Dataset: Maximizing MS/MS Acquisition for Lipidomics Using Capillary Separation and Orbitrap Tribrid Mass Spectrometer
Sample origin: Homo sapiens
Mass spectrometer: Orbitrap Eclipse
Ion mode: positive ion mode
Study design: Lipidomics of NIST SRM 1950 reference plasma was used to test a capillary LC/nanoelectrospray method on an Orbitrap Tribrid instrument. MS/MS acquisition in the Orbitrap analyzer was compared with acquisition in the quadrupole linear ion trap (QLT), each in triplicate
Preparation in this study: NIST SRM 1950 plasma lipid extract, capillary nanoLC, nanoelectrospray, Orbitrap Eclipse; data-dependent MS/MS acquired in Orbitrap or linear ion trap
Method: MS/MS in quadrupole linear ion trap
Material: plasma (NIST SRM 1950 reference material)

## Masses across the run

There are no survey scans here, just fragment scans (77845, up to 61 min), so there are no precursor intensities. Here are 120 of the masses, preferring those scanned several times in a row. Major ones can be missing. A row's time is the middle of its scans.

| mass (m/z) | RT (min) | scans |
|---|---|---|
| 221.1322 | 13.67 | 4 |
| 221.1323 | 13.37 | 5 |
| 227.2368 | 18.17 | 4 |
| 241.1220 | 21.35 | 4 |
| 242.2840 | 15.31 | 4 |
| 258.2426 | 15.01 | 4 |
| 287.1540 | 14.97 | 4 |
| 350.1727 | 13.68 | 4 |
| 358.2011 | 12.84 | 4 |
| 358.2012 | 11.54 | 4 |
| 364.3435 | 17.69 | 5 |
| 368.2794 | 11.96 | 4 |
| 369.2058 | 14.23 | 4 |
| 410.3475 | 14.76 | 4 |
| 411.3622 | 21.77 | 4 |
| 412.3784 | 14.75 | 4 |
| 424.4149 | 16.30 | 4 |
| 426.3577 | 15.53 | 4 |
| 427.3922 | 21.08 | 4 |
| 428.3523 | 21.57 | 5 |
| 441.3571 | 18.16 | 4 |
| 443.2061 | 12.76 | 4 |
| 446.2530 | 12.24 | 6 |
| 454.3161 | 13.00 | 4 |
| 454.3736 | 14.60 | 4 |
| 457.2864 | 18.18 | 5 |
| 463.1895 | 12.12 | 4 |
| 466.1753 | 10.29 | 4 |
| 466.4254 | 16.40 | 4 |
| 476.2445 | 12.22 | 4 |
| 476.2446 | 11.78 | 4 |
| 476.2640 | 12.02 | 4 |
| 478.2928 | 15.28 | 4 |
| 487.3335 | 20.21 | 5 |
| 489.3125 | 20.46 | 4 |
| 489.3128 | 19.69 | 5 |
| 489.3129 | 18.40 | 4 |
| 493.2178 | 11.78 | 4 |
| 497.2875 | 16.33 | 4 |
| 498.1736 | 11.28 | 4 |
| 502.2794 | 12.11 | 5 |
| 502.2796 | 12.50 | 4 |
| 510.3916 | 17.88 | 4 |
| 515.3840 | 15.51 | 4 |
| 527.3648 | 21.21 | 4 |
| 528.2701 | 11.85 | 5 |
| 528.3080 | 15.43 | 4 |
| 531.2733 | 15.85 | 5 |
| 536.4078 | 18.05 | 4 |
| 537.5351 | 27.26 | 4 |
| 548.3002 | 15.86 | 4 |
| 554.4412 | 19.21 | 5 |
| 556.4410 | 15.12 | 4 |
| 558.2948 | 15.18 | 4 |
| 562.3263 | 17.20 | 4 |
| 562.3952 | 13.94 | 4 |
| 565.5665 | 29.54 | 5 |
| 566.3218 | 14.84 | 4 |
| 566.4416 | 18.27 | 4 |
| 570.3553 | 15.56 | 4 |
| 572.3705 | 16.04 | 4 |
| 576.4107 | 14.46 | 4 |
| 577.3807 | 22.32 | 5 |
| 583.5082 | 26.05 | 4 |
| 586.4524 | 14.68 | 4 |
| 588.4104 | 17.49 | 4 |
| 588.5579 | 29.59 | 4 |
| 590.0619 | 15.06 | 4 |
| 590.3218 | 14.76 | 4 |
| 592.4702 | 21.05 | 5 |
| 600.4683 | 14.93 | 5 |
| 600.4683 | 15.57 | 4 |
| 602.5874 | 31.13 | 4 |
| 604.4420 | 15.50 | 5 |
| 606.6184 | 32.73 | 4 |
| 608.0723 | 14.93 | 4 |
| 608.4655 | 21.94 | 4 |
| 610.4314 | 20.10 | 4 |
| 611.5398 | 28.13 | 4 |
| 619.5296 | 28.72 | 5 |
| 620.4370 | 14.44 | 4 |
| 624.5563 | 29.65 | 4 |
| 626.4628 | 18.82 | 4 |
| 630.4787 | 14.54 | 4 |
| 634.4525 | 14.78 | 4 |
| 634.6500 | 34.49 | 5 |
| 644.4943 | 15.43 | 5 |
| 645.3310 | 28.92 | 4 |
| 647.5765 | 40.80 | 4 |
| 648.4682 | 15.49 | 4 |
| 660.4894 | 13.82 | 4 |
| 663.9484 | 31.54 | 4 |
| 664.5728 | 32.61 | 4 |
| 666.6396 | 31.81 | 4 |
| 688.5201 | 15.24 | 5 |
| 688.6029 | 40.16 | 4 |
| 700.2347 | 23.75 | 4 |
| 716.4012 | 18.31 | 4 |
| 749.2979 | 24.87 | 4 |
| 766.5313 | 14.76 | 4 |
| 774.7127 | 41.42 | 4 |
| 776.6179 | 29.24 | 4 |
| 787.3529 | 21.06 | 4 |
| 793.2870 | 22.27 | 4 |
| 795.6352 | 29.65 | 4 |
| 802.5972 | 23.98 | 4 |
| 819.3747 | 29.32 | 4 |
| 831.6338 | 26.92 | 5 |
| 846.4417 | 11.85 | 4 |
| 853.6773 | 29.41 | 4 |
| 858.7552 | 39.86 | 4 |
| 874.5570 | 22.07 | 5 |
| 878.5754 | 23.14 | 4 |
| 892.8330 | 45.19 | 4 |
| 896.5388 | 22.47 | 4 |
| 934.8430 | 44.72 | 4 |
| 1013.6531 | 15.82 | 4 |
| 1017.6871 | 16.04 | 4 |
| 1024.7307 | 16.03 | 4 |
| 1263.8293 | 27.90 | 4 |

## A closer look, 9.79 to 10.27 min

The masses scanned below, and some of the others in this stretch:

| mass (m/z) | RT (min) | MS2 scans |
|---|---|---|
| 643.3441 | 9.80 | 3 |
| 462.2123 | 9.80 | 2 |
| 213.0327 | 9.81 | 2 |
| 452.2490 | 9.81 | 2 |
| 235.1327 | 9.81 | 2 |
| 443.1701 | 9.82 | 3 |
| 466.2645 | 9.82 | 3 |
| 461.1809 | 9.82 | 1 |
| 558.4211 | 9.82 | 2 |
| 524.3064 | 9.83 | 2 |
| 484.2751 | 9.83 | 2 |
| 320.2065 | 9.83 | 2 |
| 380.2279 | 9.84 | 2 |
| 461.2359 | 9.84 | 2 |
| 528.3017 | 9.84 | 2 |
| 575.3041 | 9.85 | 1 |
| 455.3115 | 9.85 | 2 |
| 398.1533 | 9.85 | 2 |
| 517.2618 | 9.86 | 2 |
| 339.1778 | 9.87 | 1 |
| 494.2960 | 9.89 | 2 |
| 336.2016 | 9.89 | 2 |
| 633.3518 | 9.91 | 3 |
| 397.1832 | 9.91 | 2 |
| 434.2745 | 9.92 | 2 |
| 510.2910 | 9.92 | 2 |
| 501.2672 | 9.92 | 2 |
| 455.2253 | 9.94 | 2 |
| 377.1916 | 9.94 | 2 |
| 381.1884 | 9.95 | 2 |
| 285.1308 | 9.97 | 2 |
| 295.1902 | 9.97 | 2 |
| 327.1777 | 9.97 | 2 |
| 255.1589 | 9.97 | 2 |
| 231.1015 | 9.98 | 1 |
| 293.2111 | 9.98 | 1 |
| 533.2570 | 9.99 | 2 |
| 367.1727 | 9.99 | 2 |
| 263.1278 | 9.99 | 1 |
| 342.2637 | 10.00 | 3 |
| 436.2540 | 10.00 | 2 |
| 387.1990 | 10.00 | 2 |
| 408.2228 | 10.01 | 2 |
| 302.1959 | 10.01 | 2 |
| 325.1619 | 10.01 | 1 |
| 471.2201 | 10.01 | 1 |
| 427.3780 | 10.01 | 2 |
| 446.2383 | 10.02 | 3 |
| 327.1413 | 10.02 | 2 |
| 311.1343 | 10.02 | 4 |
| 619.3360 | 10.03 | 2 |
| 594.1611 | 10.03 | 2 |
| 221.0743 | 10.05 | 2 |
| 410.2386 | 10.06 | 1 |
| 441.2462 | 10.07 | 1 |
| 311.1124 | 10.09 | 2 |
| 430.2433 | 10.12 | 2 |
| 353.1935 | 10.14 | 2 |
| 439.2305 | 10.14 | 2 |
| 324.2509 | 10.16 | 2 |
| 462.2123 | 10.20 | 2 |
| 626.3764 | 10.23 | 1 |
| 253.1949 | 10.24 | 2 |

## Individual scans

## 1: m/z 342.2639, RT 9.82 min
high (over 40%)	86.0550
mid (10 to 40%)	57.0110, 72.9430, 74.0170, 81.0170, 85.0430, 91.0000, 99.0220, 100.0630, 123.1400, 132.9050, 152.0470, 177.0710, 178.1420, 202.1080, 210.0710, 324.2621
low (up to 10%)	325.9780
Ion formula probably C19H36NO4+. Much of the strong signal is not assigned to this ion.

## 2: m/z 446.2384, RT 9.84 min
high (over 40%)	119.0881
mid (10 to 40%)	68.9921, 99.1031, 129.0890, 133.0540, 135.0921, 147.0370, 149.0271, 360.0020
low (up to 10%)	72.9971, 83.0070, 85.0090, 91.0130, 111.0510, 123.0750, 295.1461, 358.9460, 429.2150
Ion formula probably C21H36NO9+. This scan alone may not settle the call. Much of the strong signal is not assigned to this ion.

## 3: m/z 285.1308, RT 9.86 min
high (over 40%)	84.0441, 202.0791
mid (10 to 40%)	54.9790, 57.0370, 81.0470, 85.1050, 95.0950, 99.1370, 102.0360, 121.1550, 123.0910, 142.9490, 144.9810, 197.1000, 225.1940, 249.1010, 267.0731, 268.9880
No annotation.

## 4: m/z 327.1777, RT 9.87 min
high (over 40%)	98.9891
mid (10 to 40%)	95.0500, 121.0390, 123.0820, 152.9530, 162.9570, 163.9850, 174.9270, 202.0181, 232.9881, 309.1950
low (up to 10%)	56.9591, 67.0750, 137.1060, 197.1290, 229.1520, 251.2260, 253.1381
Unassigned.

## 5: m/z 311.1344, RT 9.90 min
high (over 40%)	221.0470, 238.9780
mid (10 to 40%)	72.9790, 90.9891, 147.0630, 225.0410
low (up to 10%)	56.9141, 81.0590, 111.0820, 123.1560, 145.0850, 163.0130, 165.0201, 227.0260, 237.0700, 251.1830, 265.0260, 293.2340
Likely siloxane background ion. This scan alone may not settle the call.

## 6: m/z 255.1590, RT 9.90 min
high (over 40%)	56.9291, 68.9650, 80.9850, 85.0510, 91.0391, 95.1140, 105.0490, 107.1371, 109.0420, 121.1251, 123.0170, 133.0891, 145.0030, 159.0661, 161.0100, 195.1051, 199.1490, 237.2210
Unknown.

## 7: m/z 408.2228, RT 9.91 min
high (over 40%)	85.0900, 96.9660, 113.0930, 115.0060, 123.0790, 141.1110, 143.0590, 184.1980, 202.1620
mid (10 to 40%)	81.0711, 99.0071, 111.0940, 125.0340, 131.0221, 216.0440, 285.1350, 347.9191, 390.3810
No confident match or formula.

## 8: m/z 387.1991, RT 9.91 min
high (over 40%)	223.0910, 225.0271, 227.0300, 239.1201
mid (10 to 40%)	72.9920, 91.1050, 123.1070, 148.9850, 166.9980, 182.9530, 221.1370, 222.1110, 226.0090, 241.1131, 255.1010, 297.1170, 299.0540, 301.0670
No annotation.

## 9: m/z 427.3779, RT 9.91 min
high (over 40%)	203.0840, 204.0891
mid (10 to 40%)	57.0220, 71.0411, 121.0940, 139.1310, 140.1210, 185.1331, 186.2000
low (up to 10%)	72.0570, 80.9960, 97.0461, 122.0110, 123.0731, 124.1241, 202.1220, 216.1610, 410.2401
Ion formula C26H51O4+; adduct and structure open. This scan alone may not settle the call. Much of the strong signal is not assigned to this ion.

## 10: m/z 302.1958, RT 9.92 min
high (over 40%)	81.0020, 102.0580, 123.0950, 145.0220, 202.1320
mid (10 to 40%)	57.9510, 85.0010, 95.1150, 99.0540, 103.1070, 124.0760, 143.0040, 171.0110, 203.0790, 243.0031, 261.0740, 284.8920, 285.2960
Ion formula probably C15H28NO5+. This scan alone may not settle the call. Much of the strong signal is not assigned to this ion.

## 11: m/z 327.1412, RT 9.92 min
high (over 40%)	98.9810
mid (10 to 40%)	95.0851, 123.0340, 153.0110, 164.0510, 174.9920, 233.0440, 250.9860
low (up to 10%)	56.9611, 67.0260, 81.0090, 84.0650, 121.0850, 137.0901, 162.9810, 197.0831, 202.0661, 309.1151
Unknown.

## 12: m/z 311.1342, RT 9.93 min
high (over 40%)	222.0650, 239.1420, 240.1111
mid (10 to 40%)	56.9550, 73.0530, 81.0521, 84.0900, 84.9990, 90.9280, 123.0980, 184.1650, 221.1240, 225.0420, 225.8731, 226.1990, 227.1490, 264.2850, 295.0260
Likely siloxane background ion. This scan alone may not settle the call.

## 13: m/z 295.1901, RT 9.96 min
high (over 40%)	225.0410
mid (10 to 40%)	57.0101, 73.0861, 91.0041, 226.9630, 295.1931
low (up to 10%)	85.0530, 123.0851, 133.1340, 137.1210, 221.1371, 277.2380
Likely siloxane background ion. This scan alone may not settle the call.

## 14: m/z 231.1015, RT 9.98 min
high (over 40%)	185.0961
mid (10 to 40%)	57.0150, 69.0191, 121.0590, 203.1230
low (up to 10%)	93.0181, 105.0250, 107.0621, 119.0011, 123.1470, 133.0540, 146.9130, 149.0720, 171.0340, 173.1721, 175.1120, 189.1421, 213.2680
Losses from the precursor: CH2O2 to 185.0961. C14H15O3+; most likely C14H14O3 as [M+H]+. No structure assigned.

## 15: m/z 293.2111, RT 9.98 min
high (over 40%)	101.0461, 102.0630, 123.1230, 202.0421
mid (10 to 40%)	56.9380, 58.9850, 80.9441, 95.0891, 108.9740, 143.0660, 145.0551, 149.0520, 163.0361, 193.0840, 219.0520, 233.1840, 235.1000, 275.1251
Not annotated.

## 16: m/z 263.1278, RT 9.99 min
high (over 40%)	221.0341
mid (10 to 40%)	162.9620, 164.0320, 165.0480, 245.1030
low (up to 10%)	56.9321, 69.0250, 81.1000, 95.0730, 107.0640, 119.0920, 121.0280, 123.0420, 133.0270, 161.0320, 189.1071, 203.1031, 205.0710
Ion formula probably C15H19O4+. This ion alone may not settle the call. Much of the strong signal is not assigned to this ion.

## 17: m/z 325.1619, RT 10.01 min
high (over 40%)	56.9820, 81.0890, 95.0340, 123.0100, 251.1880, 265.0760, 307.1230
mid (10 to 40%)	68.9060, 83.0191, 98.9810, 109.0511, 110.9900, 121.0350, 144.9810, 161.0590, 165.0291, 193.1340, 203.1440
Unknown.

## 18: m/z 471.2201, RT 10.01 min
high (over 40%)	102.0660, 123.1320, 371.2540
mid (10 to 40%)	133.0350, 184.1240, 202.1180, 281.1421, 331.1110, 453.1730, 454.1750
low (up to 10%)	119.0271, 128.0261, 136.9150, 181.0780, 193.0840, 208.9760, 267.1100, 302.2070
Ion formula probably C25H29F2N4O3+.

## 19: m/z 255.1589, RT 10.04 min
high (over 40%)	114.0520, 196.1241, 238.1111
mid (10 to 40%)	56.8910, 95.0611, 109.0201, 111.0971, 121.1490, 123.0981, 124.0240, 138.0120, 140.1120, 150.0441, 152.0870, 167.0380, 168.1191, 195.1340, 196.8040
Ion formula C14H23O4+; adduct and structure open. This scan alone may not settle the call. Much of the strong signal is not assigned to this ion.

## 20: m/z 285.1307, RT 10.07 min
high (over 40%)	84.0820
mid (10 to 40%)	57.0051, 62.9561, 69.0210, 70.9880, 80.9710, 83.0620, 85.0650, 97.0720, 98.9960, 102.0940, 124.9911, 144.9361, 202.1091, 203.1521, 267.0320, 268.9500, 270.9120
Not annotated.

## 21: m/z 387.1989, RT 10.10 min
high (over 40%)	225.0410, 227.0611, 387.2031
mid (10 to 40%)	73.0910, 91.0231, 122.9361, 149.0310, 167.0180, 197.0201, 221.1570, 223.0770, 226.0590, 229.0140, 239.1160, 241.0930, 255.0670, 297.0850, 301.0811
Unassigned.

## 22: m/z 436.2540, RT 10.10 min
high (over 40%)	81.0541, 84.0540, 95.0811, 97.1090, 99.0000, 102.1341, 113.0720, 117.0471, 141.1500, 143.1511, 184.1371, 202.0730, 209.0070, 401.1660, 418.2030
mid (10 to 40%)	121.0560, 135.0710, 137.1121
Unassigned.

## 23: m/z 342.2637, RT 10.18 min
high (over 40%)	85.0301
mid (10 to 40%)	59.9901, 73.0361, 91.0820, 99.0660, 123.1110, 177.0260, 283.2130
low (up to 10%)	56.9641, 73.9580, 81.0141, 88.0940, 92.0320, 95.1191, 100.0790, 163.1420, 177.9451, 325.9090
Ion formula probably C19H36NO4+. Much of the strong signal is not assigned to this ion.

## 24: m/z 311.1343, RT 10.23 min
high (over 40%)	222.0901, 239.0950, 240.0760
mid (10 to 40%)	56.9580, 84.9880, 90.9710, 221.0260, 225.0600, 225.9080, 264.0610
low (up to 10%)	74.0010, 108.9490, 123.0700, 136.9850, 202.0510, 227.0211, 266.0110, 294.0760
Likely siloxane background ion. This scan alone may not settle the call.

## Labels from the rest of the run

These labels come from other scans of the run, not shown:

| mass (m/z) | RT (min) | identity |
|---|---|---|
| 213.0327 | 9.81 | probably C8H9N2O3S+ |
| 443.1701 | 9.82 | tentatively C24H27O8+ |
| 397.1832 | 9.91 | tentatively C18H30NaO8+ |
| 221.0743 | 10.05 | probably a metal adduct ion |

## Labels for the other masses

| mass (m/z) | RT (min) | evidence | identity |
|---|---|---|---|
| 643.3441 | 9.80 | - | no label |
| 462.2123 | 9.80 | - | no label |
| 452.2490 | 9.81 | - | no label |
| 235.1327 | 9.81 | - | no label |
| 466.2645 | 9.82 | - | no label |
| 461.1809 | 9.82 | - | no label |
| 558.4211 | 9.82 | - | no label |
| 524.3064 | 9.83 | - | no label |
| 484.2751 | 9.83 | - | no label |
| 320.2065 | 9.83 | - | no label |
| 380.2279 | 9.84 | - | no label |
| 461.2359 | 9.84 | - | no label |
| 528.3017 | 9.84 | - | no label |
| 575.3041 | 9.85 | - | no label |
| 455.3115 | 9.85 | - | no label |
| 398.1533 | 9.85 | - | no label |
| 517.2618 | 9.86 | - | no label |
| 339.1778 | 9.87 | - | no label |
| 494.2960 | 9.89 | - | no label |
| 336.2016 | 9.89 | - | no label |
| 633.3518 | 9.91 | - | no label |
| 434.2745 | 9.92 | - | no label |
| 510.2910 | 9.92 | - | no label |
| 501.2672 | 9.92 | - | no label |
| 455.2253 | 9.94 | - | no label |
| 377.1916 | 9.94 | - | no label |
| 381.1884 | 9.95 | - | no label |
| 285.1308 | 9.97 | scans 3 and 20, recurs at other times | no label (perhaps background, or a peak's tail) |
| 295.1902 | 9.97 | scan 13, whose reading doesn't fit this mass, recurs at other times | no label (perhaps background, or a peak's tail) |
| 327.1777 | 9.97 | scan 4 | no label |
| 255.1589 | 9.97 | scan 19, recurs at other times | probably C14H23O4+ (the spectrum may be mixed) (perhaps background, or a peak's tail) |
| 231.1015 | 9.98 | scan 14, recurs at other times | probably C14H14O3 [M+H]+ (perhaps background, or a peak's tail) |
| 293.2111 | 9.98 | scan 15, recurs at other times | no label (perhaps background, or a peak's tail) |
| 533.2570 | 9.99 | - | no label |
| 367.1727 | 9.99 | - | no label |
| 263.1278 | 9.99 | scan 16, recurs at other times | tentatively C15H19O4+ (the spectrum may be mixed) (perhaps background, or a peak's tail) |
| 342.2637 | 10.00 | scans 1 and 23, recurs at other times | tentatively C19H36NO4+ (the spectrum may be mixed) (perhaps background, or a peak's tail) |
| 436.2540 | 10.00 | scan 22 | no label |
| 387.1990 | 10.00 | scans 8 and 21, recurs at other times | no label (perhaps background, or a peak's tail) |
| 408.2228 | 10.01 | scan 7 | no label |
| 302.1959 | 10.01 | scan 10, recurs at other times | tentatively C15H28NO5+ (the spectrum may be mixed) (perhaps background, or a peak's tail) |
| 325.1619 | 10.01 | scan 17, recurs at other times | no label (perhaps background, or a peak's tail) |
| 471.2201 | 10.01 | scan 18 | tentatively C25H29F2N4O3+ |
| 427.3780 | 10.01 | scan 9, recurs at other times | probably C26H51O4+ (the spectrum may be mixed) (perhaps background, or a peak's tail) |
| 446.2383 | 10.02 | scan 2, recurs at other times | tentatively C21H36NO9+ (the spectrum may be mixed) (perhaps background, or a peak's tail) |
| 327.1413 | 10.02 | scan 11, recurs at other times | no label (perhaps background, or a peak's tail) |
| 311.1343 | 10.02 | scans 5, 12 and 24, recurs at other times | probably a siloxane background ion (perhaps background, or a peak's tail) |
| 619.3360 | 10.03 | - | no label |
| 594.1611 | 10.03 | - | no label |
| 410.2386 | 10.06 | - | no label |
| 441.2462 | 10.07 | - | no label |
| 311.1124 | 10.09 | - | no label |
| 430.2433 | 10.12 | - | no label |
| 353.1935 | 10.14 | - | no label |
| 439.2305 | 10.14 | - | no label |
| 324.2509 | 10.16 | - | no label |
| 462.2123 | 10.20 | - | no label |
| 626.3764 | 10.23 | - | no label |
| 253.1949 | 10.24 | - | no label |